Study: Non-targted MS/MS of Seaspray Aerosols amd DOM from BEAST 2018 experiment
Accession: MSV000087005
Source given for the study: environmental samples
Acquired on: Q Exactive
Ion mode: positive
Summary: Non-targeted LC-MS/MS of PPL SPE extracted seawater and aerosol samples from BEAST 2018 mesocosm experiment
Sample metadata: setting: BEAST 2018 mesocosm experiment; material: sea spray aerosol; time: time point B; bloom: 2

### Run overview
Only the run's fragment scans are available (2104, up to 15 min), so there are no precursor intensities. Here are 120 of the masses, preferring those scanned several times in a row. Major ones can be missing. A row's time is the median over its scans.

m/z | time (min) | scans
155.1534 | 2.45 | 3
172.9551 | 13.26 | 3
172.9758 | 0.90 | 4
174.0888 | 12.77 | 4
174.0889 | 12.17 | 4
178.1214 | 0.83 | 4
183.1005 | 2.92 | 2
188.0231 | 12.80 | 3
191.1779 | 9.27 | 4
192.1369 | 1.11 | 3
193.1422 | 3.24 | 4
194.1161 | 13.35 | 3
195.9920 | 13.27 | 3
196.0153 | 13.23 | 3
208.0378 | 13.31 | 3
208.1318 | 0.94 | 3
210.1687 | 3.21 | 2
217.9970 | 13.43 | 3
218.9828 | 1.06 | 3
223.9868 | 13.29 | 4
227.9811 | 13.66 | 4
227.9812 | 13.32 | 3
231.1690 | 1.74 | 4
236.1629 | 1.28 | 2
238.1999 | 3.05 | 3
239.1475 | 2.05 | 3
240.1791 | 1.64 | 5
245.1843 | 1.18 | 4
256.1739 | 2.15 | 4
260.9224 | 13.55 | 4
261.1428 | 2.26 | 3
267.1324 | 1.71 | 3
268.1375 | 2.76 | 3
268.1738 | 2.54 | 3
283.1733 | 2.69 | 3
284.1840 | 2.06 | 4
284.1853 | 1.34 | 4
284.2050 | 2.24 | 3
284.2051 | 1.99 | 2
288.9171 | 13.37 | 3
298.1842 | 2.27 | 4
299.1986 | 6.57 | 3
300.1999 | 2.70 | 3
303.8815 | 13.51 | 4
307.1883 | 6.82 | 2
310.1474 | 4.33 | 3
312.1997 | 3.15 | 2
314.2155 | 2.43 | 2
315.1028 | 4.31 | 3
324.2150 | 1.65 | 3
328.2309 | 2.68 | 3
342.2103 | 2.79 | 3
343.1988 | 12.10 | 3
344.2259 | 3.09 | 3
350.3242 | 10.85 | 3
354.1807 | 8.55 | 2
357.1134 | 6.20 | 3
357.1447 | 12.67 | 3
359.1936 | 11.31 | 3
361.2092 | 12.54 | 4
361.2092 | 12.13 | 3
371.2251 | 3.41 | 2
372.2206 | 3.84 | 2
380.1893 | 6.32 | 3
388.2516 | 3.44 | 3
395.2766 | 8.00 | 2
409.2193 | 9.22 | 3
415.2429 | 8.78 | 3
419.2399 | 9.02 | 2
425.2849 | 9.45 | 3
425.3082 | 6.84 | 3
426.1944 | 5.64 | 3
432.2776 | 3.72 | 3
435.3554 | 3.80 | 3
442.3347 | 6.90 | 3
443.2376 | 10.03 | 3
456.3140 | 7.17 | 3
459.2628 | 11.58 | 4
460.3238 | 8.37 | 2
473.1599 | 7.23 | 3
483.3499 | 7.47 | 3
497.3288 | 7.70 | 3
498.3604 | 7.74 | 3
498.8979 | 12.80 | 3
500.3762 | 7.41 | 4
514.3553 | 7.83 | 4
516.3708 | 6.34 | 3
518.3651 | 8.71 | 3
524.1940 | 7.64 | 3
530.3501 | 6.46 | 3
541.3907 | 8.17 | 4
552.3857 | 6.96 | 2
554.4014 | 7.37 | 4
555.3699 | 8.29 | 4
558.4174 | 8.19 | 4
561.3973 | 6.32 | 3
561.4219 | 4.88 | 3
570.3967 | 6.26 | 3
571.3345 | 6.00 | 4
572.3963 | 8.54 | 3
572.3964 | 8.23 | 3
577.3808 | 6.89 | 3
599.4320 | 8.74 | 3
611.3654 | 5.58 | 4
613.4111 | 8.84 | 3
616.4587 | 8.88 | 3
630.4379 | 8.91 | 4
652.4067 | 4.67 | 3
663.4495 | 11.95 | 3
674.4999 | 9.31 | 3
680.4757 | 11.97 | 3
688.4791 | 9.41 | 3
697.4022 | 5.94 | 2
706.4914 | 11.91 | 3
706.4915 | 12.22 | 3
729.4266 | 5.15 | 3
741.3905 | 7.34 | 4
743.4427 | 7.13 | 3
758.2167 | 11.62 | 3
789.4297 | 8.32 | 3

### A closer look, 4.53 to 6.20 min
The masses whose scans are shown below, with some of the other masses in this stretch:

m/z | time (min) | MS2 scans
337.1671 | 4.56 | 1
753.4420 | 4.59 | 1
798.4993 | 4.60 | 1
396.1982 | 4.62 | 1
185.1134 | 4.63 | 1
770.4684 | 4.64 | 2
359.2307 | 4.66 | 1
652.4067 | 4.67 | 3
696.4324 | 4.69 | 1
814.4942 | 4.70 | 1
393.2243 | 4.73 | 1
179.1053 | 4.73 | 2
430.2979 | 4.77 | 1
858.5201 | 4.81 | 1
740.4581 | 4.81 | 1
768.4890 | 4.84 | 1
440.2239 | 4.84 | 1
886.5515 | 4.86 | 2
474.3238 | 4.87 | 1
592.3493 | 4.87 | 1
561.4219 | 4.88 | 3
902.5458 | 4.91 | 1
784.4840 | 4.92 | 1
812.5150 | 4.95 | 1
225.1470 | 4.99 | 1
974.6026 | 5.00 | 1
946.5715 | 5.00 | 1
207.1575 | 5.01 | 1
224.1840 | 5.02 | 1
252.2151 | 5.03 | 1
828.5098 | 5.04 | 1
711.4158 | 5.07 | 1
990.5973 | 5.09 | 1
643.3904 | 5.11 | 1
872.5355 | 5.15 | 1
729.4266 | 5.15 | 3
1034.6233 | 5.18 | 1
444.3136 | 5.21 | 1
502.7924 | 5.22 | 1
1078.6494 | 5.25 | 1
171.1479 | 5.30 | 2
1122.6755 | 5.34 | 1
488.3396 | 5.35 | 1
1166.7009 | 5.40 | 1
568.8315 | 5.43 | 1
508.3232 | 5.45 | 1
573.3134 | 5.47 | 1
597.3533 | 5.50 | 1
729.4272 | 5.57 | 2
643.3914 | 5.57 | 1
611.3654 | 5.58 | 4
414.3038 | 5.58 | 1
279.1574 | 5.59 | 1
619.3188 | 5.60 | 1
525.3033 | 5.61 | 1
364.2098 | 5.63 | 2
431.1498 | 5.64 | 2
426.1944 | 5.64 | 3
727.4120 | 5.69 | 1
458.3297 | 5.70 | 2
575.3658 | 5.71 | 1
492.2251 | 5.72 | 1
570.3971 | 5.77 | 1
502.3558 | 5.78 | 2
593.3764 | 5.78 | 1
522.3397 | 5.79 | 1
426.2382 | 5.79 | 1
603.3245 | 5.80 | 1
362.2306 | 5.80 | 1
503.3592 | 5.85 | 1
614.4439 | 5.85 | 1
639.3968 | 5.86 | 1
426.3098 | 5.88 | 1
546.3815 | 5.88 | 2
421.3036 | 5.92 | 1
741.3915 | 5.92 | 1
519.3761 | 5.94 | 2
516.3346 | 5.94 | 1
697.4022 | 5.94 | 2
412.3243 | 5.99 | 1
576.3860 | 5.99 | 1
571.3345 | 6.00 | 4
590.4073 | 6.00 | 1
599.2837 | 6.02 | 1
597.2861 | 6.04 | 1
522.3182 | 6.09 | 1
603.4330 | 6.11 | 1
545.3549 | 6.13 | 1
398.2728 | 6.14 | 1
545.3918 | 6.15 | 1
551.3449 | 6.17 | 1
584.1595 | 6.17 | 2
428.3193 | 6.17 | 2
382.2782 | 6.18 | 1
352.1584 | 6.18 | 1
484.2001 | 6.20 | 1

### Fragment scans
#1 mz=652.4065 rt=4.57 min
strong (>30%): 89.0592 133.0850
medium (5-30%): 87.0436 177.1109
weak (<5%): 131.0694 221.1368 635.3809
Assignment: Tentative: HO-PEG14-OH (C28H58O15, [M+NH4]+), OCCOCCOCCOCCOCCOCCOCCOCCOCCOCCOCCOCCOCCOCCO, or a close isomer.
Assigned peaks:
87.0436 C4H7O2+
89.0592 C4H9O2+
131.0694 C6H11O3+
133.0850 C6H13O3+
177.1109 C8H17O4+
221.1368 C10H21O5+

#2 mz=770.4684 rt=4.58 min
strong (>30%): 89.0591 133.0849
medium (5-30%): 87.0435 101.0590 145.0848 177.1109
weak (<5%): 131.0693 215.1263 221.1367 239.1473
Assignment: Ion C33H72NO18+, likely [M+NH4]+ of C33H68O18; structure open. Estimated probability 0.90.
Assigned peaks:
87.0435 C4H7O2+
89.0591 C4H9O2+
101.0590 C5H9O2+
131.0693 C6H11O3+
133.0849 C6H13O3+
145.0848 C7H13O3+
177.1109 C8H17O4+
221.1367 C10H21O5+
Possible structures for C33H68O18 [M+NH4]+ (probability):
OCCOCCOCCOCCOCCOCC(COCCOCCOCCOCCOCCO)OCCOCCOCCOCCOCCO, p=0.13
other, p=0.87

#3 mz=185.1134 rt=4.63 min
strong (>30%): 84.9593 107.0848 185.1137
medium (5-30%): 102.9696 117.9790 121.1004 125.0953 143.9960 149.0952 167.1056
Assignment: Likely inorganic or metal-containing ion. This scan alone may not settle the call. Estimated probability 0.78.

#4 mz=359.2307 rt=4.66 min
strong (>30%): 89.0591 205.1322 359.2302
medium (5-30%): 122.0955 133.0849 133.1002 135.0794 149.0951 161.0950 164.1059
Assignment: Ion formula probably C21H31N2O3+. Estimated probability 0.68.
Assigned peaks:
122.0955 C8H12N+
133.1002 C10H13+
135.0794 C9H11O+
149.0951 C10H13O+
161.0950 C11H13O+ (loss of C10H18N2O2)
164.1059 C10H14NO+ (loss of C11H17NO2)
205.1322 C12H17N2O+ (loss of C9H14O2)
359.2302 C21H31N2O3+ (precursor)

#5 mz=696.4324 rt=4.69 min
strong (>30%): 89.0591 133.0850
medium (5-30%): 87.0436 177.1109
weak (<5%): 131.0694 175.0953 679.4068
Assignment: [M+NH4]+ of C30H62O16, probably HO-PEG15-OH, OCCOCCOCCOCCOCCOCCOCCOCCOCCOCCOCCOCCOCCOCCOCCO. Estimated probability 0.89.
Assigned peaks:
87.0436 C4H7O2+
89.0591 C4H9O2+ from *CCOCCO
131.0694 C6H11O3+
133.0850 C6H13O3+ from *CCOCCOCCO
177.1109 C8H17O4+ from *CCOCCOCCOCCO
Possible structures for C30H62O16 [M+NH4]+ (probability):
HO-PEG15-OH, OCCOCCOCCOCCOCCOCCOCCOCCOCCOCCOCCOCCOCCOCCOCCO, p=0.89
other, p=0.11

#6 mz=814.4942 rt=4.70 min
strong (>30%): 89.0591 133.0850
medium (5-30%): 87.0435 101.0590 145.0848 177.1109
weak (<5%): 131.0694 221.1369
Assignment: Ion C35H76NO19+, likely [M+NH4]+ of C35H72O19; structure open. Estimated probability 0.90.
Assigned peaks:
87.0435 C4H7O2+
89.0591 C4H9O2+
101.0590 C5H9O2+
131.0694 C6H11O3+
133.0850 C6H13O3+
145.0848 C7H13O3+
177.1109 C8H17O4+
221.1369 C10H21O5+
Possible structures for C35H72O19 [M+NH4]+ (probability):
OCCOCCOCCOCCOCCOCCOCCOCCOCCOCCOCCOCCOCCOCCOCCOCCOCC(O)CO (in silico), p=0.08
OCCOCCOCCOCCOCC(COCCOCCOCCO)(COCCOCCOCCOCCO)COCCOCCOCCOCCO, p=0.05
other, p=0.87

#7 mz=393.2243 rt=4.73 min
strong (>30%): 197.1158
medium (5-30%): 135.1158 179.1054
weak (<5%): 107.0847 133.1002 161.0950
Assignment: Composition C22H33O6+; not identified further. Estimated probability 1.00.
Assigned peaks:
135.1158 C10H15+
179.1054 C11H15O2+
197.1158 C11H17O3+ (loss of C11H16O3)

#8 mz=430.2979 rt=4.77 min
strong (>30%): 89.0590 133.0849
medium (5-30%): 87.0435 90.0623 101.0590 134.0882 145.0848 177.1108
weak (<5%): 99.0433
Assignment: Ion C19H44NO9+, likely [M+NH4]+ of C19H40O9; structure open. Estimated probability 0.94. Likely class: Organooxygen compounds.
Assigned peaks:
87.0435 C4H7O2+
89.0590 C4H9O2+
101.0590 C5H9O2+
133.0849 C6H13O3+
145.0848 C7H13O3+
177.1108 C8H17O4+

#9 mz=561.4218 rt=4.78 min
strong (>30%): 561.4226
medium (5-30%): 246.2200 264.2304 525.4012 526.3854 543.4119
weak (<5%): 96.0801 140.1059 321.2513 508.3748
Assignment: Composition C33H57N2O5+; not identified further. Estimated probability 1.00.
Assigned peaks:
96.0801 C6H10N+
140.1059 C8H14NO+
246.2200 C17H28N+
264.2304 C17H30NO+
321.2513 C19H33N2O2+
508.3748 C33H50NO3+ (loss of 2 H2O + NH3)
525.4012 C33H53N2O3+ (loss of 2 H2O)
526.3854 C33H52NO4+ (loss of H2O + NH3)
543.4119 C33H55N2O4+ (loss of H2O)
561.4226 C33H57N2O5+ (precursor)

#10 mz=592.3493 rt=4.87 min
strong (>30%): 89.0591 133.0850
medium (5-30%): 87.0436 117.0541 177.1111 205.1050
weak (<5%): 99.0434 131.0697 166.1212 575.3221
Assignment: Ion C25H54NO14+, likely [M+NH4]+ of C25H50O14; structure open. Estimated probability 0.84.
Assigned peaks:
87.0436 C4H7O2+
89.0591 C4H9O2+
117.0541 C5H9O3+
131.0697 C6H11O3+
133.0850 C6H13O3+
177.1111 C8H17O4+
205.1050 C9H17O5+
Possible structures for C25H50O14 [M+NH4]+ (probability):
O=C(O)CCOCCOCCOCCOCCOCCOCCOCCOCCOCCOCCOCCO, p=0.13
O=COCCOCCOCCOCCOCCOCCOCCOCCOCCOCCOCCOCCO (in silico), p=0.12
COC(=O)COCCOCCOCCOCCOCCOCCOCCOCCOCCOCCOCCO, p=0.09
other, p=0.66

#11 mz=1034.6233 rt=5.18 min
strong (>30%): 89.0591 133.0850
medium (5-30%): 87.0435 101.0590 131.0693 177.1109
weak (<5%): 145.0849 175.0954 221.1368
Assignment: [M+NH4]+ of C45H92O24; best candidate, uncertain: OCCOCCOCCOCCOCCOCCOCCOCC(COCCOCCOCCOCCOCCOCCOCCO)OCCOCCOCCOCCOCCOCCOCCO. Estimated probability 0.50.
Assigned peaks:
87.0435 C4H7O2+
89.0591 C4H9O2+
101.0590 C5H9O2+
131.0693 C6H11O3+
133.0850 C6H13O3+
145.0849 C7H13O3+
175.0954 C8H15O4+
177.1109 C8H17O4+
Possible structures for C45H92O24 [M+NH4]+ (probability):
OCCOCCOCCOCCOCCOCCOCCOCC(COCCOCCOCCOCCOCCOCCOCCO)OCCOCCOCCOCCOCCOCCOCCO, p=0.50
other, p=0.50

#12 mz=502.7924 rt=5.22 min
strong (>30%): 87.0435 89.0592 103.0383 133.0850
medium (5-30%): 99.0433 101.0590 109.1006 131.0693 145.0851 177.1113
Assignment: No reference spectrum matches. No formula scored well. By mass alone: 145.0851 C7H13O3+, 133.0850 C6H13O3+, 131.0693 C6H11O3+, 109.1006 C8H13+, 103.0383 C4H7O3+, 101.0590 C5H9O2+, 99.0433 C5H7O2+, 89.0592 C4H9O2+, 87.0435 C4H7O2+. Often a marker: 133.0850 (polyethylene glycol unit), 89.0592 (polyethylene glycol unit); isomers are possible.

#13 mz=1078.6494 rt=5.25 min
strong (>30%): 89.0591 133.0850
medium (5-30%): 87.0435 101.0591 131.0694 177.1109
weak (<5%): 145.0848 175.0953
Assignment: Ion formula probably C47H100NO25+. Estimated probability 0.61.
Assigned peaks:
87.0435 C4H7O2+
89.0591 C4H9O2+
101.0591 C5H9O2+
131.0694 C6H11O3+
133.0850 C6H13O3+
177.1109 C8H17O4+
Possible structures for C47H96O25 [M+NH4]+ (probability):
OCCOCCOCCOCCOCCOCCOCCOCCOCCOCCOCCOCCOCCOCCOCCOCCOCCOCCOCCOCCOCCOCCOCC(O)CO (in silico), p=0.07
COC(O)COCCOCCOCCOCCOCCOCCOCCOCCOCCOCCOCCOCCOCCOCCOCCOCCOCCOCCOCCOCCOCCOCCO, p=0.05
other, p=0.88

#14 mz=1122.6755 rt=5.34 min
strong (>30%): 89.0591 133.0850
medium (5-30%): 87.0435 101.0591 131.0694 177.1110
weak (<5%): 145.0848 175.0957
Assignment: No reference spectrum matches. No formula scored well. By mass alone: 133.0850 C6H13O3+, 131.0694 C6H11O3+, 101.0591 C5H9O2+, 89.0591 C4H9O2+, 87.0435 C4H7O2+. Often a marker: 133.0850 (polyethylene glycol unit), 89.0591 (polyethylene glycol unit); isomers are possible.

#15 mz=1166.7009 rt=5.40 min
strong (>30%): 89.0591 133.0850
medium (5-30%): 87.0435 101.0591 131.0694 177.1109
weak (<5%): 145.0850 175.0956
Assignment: Ion C51H108NO27+, likely [M+NH4]+ of C51H104O27; structure open. Estimated probability 0.82.
Assigned peaks:
87.0435 C4H7O2+
89.0591 C4H9O2+
101.0591 C5H9O2+
131.0694 C6H11O3+
133.0850 C6H13O3+
175.0956 C8H15O4+
177.1109 C8H17O4+
Possible structures for C51H104O27 [M+NH4]+ (probability):
OCCOCCOCCOCCOCCOCCOCCOCCOCC(COCCOCCOCCOCCOCCOCCOCCOCCO)OCCOCCOCCOCCOCCOCCOCCOCCO, p=0.28
other, p=0.72

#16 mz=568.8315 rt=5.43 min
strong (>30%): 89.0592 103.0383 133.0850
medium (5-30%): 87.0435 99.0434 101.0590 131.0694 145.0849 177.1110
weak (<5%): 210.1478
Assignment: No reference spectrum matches. No formula scored well. By mass alone: 145.0849 C7H13O3+, 133.0850 C6H13O3+, 131.0694 C6H11O3+, 103.0383 C4H7O3+, 101.0590 C5H9O2+, 99.0434 C5H7O2+, 89.0592 C4H9O2+, 87.0435 C4H7O2+. Often a marker: 133.0850 (polyethylene glycol unit), 89.0592 (polyethylene glycol unit); isomers are possible.

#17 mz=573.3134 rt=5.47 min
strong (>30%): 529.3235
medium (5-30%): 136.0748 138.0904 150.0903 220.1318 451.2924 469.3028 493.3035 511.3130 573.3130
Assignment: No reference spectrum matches. Candidate ion formulas, none certain: C31H45N2O8+, score 0.85. Assuming C31H45N2O8+: fragments: 529.3235 C30H45N2O6+, 511.3130 C30H43N2O5+, 493.3035 C30H41N2O4+, 469.3028 C28H41N2O4+, 451.2924 C28H39N2O3+, 220.1318 C13H18NO2+, 150.0903 C9H12NO+, 138.0904 C8H12NO+, 136.0748 C8H10NO+. Mass differences fit CO2 to 529.3235.

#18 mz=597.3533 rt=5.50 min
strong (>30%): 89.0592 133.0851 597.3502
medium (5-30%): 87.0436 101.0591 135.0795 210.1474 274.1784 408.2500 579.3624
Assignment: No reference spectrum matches. No formula scored well. By mass alone: 135.0795 C9H11O+, 133.0851 C6H13O3+, 101.0591 C5H9O2+, 89.0592 C4H9O2+, 87.0436 C4H7O2+. Often a marker: 133.0851 (polyethylene glycol unit), 89.0592 (polyethylene glycol unit); isomers are possible.

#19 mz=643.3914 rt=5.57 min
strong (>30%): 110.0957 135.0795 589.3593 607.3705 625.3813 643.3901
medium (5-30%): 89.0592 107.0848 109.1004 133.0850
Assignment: Ion C36H55N2O8+, likely [M+H]+ of C36H54N2O8; structure open. Estimated probability 0.85.
Assigned peaks:
107.0848 C8H11+
109.1004 C8H13+
110.0957 C7H12N+
135.0795 C9H11O+
589.3593 C36H49N2O5+ (loss of 3 H2O)
607.3705 C36H51N2O6+ (loss of 2 H2O)
625.3813 C36H53N2O7+ (loss of H2O)
643.3901 C36H55N2O8+ (precursor)

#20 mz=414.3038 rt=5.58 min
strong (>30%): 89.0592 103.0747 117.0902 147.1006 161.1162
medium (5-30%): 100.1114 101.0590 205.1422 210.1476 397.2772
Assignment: Ion C19H44NO8+, likely [M+NH4]+ of C19H40O8; structure open. Estimated probability 0.90.
Assigned peaks:
89.0592 C4H9O2+
101.0590 C5H9O2+
103.0747 C5H11O2+
117.0902 C6H13O2+
147.1006 C7H15O3+
161.1162 C8H17O3+
205.1422 C10H21O4+
210.1476 C12H20NO2+
397.2772 C19H41O8+ (loss of NH3)

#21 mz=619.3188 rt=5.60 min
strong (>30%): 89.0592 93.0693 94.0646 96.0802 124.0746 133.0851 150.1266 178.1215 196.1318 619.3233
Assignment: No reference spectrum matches. Candidate ion formulas, none certain: C32H47N2O10+, score 0.45. By mass alone: 150.1266 C10H16N+, 133.0851 C6H13O3+, 124.0746 C7H10NO+, 96.0802 C6H10N+, 94.0646 C6H8N+, 93.0693 C7H9+, 89.0592 C4H9O2+. Often a marker: 133.0851 (polyethylene glycol unit), 89.0592 (polyethylene glycol unit); isomers are possible.

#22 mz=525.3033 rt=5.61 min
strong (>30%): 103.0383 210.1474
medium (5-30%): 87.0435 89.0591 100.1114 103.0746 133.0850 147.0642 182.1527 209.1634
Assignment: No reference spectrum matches. No formula scored well. By mass alone: 147.0642 C6H11O4+, 133.0850 C6H13O3+, 103.0746 C5H11O2+, 103.0383 C4H7O3+, 100.1114 C6H14N+, 89.0591 C4H9O2+, 87.0435 C4H7O2+. Often a marker: 133.0850 (polyethylene glycol unit), 89.0591 (polyethylene glycol unit); isomers are possible.

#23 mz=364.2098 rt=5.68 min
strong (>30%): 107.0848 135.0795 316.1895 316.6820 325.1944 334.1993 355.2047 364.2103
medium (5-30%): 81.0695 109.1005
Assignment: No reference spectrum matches. No formula scored well. Mass differences fit CH2O to 334.1993. By mass alone: 135.0795 C9H11O+, 109.1005 C8H13+, 107.0848 C8H11+, 81.0695 C6H9+.

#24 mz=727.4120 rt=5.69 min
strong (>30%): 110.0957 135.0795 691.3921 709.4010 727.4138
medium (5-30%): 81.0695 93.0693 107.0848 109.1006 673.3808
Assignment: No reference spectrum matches. Candidate ion formulas, none certain: C40H59N2O10+, score 0.58. If right, neutral C40H58N2O10, [M+H]+. Assuming C40H59N2O10+: assigned product ions: 709.4010 C40H57N2O9+, 691.3921 C40H55N2O8+, 673.3808 C40H53N2O7+, 135.0795 C9H11O+, 110.0957 C7H12N+, 109.1006 C8H13+, 107.0848 C8H11+, 93.0693 C7H9+, 81.0695 C6H9+. Mass differences fit H2O to 709.4010, 2 H2O to 691.3921, 3 H2O to 673.3808.

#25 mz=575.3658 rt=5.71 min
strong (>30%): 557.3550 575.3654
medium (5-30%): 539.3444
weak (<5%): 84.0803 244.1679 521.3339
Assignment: Ion formula probably C32H51N2O7+. Estimated probability 0.63.
Assigned peaks:
244.1679 C16H22NO+
521.3339 C32H45N2O4+ (loss of 3 H2O)
539.3444 C32H47N2O5+ (loss of 2 H2O)
557.3550 C32H49N2O6+ (loss of H2O)
575.3654 C32H51N2O7+ (precursor)

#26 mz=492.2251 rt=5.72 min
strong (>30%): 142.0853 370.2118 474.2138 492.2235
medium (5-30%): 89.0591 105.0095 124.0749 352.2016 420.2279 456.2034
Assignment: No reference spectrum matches. No formula scored well. Mass differences fit H2O to 474.2138, 2 H2O to 456.2034. By mass alone: 142.0853 C7H12NO2+, 124.0749 C7H10NO+, 89.0591 C4H9O2+.

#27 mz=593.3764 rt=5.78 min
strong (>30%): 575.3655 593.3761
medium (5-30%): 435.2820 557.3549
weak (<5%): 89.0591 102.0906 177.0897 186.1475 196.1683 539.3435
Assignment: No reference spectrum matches. Candidate ion formulas, none certain: C32H53N2O8+, score 0.79. If right, neutral C32H52N2O8, [M+H]+. Assuming C32H53N2O8+: assigned product ions: 575.3655 C32H51N2O7+, 557.3549 C32H49N2O6+, 539.3435 C32H47N2O5+, 435.2820 C24H39N2O5+, 196.1683 C12H22NO+, 186.1475 C10H20NO2+, 177.0897 C11H13O2+, 102.0906 C5H12NO+. Mass differences fit H2O to 575.3655, 2 H2O to 557.3549.

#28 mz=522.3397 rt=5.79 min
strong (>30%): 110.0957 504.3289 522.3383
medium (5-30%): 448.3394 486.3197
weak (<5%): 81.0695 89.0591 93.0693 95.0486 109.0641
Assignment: Ion C29H48NO7+, likely [M+H]+ of C29H47NO7; structure open. Estimated probability 0.88.
Assigned peaks:
81.0695 C6H9+
93.0693 C7H9+
95.0486 C6H7O+
109.0641 C7H9O+
110.0957 C7H12N+
448.3394 C27H46NO4+ (loss of C2H2O3)
504.3289 C29H46NO6+ (loss of H2O)
522.3383 C29H48NO7+ (precursor)

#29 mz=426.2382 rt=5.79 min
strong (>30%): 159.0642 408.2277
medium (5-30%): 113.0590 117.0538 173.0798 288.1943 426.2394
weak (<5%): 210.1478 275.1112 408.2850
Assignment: Ion C23H37ClNO4+, likely [M+H]+ of C23H36ClNO4; structure open. Estimated probability 0.88.
Assigned peaks:
113.0590 C6H9O2+
117.0538 C5H9O3+
159.0642 C7H11O4+
173.0798 C8H13O4+
210.1478 C12H20NO2+
288.1943 C18H26NO2+ (loss of C5H11ClO2)
408.2277 C23H35ClNO3+ (loss of H2O)
426.2394 C23H37ClNO4+ (precursor)
Possible structures for C23H36ClNO4 [M+H]+ (probability):
CC(=CCC1CCCC2(CCCC2C(C)C=CC(O)C=C(Cl)CCO)N1)C(=O)O, p=0.47
other, p=0.53

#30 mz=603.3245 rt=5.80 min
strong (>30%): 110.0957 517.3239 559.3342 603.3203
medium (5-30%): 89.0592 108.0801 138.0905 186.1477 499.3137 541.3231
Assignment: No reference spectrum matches. Candidate ion formulas, none certain: C32H47N2O9+, score 0.10. Mass differences fit CO2 to 559.3342, C3H2O3 to 517.3239. By mass alone: 138.0905 C8H12NO+, 110.0957 C7H12N+, 108.0801 C7H10N+, 89.0592 C4H9O2+.

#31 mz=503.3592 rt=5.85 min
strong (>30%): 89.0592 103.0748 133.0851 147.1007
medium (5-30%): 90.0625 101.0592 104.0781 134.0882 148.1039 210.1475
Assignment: Ion C23H52NO10+, likely [M+NH4]+ of C23H48O10; structure open. Estimated probability 0.89. Likely class: Organooxygen compounds. The selected precursor is its M+1 isotope peak.

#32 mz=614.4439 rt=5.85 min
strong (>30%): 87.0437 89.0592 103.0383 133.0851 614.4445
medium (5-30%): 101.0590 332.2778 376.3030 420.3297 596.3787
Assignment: Ion formula probably C30H64NO11+. The call may need more than this one scan. Estimated probability 0.73.
Assigned peaks:
87.0437 C4H7O2+
89.0592 C4H9O2+
101.0590 C5H9O2+
103.0383 C4H7O3+
133.0851 C6H13O3+
332.2778 C18H38NO4+
376.3030 C20H42NO5+
420.3297 C22H46NO6+ (loss of C8H18O5)
614.4445 C30H64NO11+ (precursor)

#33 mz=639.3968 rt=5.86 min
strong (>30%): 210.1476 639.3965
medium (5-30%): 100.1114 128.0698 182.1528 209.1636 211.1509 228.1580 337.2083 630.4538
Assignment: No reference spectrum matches. No formula scored well. By mass alone: 128.0698 C6H10NO2+, 100.1114 C6H14N+.

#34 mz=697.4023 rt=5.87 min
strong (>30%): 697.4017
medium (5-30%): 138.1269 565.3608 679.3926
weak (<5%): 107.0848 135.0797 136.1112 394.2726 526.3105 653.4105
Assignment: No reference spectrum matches. Candidate ion formulas, none certain: C39H57N2O9+, score 0.19. Mass differences fit H2O to 679.3926, C5H8O4 to 565.3608. By mass alone: 138.1269 C9H16N+, 136.1112 C9H14N+, 135.0797 C9H11O+, 107.0848 C8H11+.

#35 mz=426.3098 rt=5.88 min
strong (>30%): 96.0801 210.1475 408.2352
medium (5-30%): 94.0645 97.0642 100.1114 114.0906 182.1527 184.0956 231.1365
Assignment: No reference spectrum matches. No formula scored well. By mass alone: 114.0906 C6H12NO+, 100.1114 C6H14N+, 97.0642 C6H9O+, 96.0801 C6H10N+, 94.0645 C6H8N+.

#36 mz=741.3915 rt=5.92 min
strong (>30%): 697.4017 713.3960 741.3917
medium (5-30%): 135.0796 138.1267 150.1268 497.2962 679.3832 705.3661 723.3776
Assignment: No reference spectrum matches. No formula scored well. Mass differences fit CO to 713.3960, CO2 to 697.4017. By mass alone: 150.1268 C10H16N+, 138.1267 C9H16N+, 135.0796 C9H11O+.

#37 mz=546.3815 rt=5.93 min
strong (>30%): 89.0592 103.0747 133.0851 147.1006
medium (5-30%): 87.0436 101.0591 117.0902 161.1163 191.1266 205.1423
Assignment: Ion formula probably C25H56NO11+. Estimated probability 0.61.
Assigned peaks:
87.0436 C4H7O2+
89.0592 C4H9O2+
101.0591 C5H9O2+
103.0747 C5H11O2+
117.0902 C6H13O2+
133.0851 C6H13O3+
147.1006 C7H15O3+
161.1163 C8H17O3+
191.1266 C9H19O4+
205.1423 C10H21O4+
Possible structures for C25H52O11 [M+NH4]+ (probability):
CCCCOCCOCCOCCOCCOCCOCCOCCOCCOCCOCCOC, p=0.24
other, p=0.76

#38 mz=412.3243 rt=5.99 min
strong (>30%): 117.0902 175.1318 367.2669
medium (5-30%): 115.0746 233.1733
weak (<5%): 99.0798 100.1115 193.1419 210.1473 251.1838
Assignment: Ion formula probably C20H46NO7+. Estimated probability 0.59.
Assigned peaks:
115.0746 C6H11O2+
117.0902 C6H13O2+
175.1318 C9H19O3+
251.1838 C12H27O5+ (loss of C8H19NO2)
367.2669 C18H39O7+ (loss of C2H7N)
Possible structures for C20H42O7 [M+NH4]+ (probability):
CCOCC(C)OCC(C)OCC(C)OCC(C)OCC(C)OCC(C)O, p=0.32
CCOC(C)COC(C)COC(C)COC(C)COC(C)COC(C)CO, p=0.15
other, p=0.53

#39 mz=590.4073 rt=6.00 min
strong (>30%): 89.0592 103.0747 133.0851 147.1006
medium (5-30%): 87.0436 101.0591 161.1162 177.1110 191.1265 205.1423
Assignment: Ion C27H60NO12+, likely [M+NH4]+ of C27H56O12; structure open. Estimated probability 0.95.
Assigned peaks:
87.0436 C4H7O2+
89.0592 C4H9O2+
101.0591 C5H9O2+
103.0747 C5H11O2+
133.0851 C6H13O3+
147.1006 C7H15O3+
161.1162 C8H17O3+
177.1110 C8H17O4+
191.1265 C9H19O4+
205.1423 C10H21O4+

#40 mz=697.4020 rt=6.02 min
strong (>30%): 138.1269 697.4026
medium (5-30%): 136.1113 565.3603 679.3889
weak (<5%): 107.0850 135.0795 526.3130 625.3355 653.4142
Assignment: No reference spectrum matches. Candidate ion formulas, none certain: C39H57N2O9+, score 0.31. Mass differences fit C5H8O4 to 565.3603. By mass alone: 138.1269 C9H16N+, 136.1113 C9H14N+, 135.0795 C9H11O+, 107.0850 C8H11+.

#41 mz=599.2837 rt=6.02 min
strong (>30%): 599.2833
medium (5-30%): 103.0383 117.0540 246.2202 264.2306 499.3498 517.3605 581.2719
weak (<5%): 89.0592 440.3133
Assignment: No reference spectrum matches. No formula scored well. Mass differences fit H2O to 581.2719. By mass alone: 117.0540 C5H9O3+, 103.0383 C4H7O3+, 89.0592 C4H9O2+.

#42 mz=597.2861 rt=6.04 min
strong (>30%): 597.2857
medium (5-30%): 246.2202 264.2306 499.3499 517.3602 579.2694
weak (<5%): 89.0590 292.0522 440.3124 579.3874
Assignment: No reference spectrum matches. No formula scored well. By mass alone: 89.0590 C4H9O2+.

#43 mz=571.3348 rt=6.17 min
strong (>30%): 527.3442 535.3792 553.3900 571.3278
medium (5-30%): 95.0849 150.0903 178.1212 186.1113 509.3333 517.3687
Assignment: Ion C32H47N2O7+, likely [M+H]+ of C32H46N2O7; structure open. Estimated probability 0.85.
Assigned peaks:
95.0849 C7H11+
150.0903 C9H12NO+
178.1212 C11H16NO+
186.1113 C9H16NO3+
509.3333 C31H45N2O4+ (loss of CH2O3)
527.3442 C31H47N2O5+ (loss of CO2)
571.3278 C32H47N2O7+ (precursor)

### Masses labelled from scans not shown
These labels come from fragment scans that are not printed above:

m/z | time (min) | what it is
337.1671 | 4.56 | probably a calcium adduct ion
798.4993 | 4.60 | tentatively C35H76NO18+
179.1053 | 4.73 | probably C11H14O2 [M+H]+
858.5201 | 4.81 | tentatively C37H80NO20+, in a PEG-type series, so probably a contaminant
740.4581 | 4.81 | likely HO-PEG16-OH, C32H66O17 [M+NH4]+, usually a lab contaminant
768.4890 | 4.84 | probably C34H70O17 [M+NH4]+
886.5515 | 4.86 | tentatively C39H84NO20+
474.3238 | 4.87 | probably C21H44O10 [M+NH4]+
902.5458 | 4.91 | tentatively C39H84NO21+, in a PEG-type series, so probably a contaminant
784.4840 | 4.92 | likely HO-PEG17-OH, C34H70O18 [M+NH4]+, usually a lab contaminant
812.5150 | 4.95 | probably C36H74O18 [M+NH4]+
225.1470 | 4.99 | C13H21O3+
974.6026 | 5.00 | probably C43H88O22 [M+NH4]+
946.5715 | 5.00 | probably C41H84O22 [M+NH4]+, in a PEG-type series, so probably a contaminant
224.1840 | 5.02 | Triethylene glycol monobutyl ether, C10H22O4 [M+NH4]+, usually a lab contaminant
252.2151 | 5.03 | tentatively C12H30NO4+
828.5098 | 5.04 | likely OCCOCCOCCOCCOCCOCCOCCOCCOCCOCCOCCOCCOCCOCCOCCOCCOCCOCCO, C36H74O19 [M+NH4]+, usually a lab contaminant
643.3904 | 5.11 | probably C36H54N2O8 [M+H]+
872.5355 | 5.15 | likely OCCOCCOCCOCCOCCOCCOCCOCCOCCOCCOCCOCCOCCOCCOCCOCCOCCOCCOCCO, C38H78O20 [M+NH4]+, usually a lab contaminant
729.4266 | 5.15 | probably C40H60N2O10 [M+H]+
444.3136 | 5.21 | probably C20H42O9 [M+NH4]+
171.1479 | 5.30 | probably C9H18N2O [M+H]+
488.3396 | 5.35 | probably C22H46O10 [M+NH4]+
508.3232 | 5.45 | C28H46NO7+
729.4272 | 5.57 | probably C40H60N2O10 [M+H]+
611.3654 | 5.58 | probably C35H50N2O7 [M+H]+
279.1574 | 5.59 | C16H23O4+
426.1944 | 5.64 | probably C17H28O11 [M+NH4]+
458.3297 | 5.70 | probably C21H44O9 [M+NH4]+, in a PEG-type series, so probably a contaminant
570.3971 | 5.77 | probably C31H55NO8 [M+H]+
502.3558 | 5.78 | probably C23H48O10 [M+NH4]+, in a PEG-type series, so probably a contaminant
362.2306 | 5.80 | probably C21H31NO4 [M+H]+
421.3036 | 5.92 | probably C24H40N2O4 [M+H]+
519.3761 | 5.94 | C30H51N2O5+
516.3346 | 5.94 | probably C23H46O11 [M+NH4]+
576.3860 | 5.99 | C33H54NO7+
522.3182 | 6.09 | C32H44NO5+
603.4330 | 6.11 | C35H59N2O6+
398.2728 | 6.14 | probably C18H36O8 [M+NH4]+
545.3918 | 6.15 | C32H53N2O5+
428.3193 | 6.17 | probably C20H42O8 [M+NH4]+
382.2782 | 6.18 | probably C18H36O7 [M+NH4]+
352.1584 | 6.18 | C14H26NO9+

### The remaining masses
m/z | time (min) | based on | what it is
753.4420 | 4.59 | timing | probably [M+H]+ of the molecule that gives 770.4684 (C33H68O18), in a PEG-type series, so probably a contaminant
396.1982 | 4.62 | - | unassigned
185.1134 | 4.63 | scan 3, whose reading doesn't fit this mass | unassigned
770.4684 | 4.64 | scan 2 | probably C33H68O18 [M+NH4]+, in a PEG-type series, so probably a contaminant
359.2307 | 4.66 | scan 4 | tentatively C21H31N2O3+
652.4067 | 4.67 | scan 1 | tentatively HO-PEG14-OH or an isomer, C28H58O15 [M+NH4]+, usually a lab contaminant
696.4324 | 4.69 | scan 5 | likely HO-PEG15-OH, C30H62O16 [M+NH4]+, usually a lab contaminant
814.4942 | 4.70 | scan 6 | probably C35H72O19 [M+NH4]+, in a PEG-type series, so probably a contaminant
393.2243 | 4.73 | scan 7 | C22H33O6+
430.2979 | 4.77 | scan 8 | probably C19H40O9 [M+NH4]+
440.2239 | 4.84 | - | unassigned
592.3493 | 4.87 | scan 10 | probably C25H50O14 [M+NH4]+
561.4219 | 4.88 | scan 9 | C33H57N2O5+
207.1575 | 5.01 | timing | probably [M+H]+ of the molecule that gives 224.1840 (Triethylene glycol monobutyl ether), usually a lab contaminant
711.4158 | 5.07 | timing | probably [M+H-H2O]+ of the molecule that gives 729.4266 (C40H60N2O10)
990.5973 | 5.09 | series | likely an ethoxylated polymer, one of a series 44.026 Da apart in neutral mass
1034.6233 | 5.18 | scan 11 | tentatively OCCOCCOCCOCCOCCOCCOCCOCC(COCCOCCOCCOCCOCCOCCOCCO)OCCOCCOCCOCCOCCOCCOCCO, C45H92O24 [M+NH4]+, usually a lab contaminant
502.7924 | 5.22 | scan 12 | unassigned
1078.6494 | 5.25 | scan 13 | tentatively C47H100NO25+, in a PEG-type series, so probably a contaminant
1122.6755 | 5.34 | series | likely an ethoxylated polymer, one of a series 44.026 Da apart in neutral mass
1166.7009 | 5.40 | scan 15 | probably C51H104O27 [M+NH4]+, in a PEG-type series, so probably a contaminant
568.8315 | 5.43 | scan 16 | unassigned
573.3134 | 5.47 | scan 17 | unassigned
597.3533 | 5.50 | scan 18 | unassigned
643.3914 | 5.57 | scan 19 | probably C36H54N2O8 [M+H]+
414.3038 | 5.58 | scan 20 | probably C19H40O8 [M+NH4]+, in a PEG-type series, so probably a contaminant
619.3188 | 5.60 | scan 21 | unassigned
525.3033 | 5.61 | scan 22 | unassigned
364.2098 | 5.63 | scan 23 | unassigned
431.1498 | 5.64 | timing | probably [M+Na]+ of the molecule that gives 426.1944 (C17H28O11)
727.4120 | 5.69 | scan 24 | unassigned
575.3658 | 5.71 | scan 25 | tentatively C32H51N2O7+
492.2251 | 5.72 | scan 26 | unassigned
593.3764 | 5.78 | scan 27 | unassigned
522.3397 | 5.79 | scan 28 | probably C29H47NO7 [M+H]+
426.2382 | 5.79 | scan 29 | probably C23H36ClNO4 [M+H]+
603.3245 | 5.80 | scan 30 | unassigned
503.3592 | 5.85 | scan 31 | perhaps an isotope peak of C23H52NO10+
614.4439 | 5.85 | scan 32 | tentatively C30H64NO11+
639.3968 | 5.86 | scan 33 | unassigned
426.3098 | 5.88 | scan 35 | unassigned
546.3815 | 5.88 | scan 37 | tentatively C25H56NO11+, in a PEG-type series, so probably a contaminant
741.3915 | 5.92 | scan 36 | unassigned
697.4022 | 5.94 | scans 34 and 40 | unassigned
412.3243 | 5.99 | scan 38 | tentatively C20H46NO7+
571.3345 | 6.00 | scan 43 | probably C32H46N2O7 [M+H]+
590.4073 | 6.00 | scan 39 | probably C27H56O12 [M+NH4]+, in a PEG-type series, so probably a contaminant
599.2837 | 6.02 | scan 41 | unassigned
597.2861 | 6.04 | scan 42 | unassigned
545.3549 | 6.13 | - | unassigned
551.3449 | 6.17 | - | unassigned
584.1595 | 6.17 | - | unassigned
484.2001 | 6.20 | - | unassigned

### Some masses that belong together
- At 4.64 min, 2 masses probably come from one molecule, C33H68O18, in a PEG-type series, so probably a contaminant: 770.4684 [M+NH4]+ and 753.4420 [M+H]+.
- At 5.02 min, 2 masses probably come from one molecule, Triethylene glycol monobutyl ether (C10H22O4), usually a lab contaminant: 224.1840 [M+NH4]+ and 207.1575 [M+H]+.
- At 5.15 min, 2 masses probably come from one molecule, C40H60N2O10: 729.4266 [M+H]+ and 711.4158 [M+H-H2O]+.
- At 5.64 min, 2 masses probably come from one molecule, C17H28O11: 426.1944 [M+NH4]+ and 431.1498 [M+Na]+.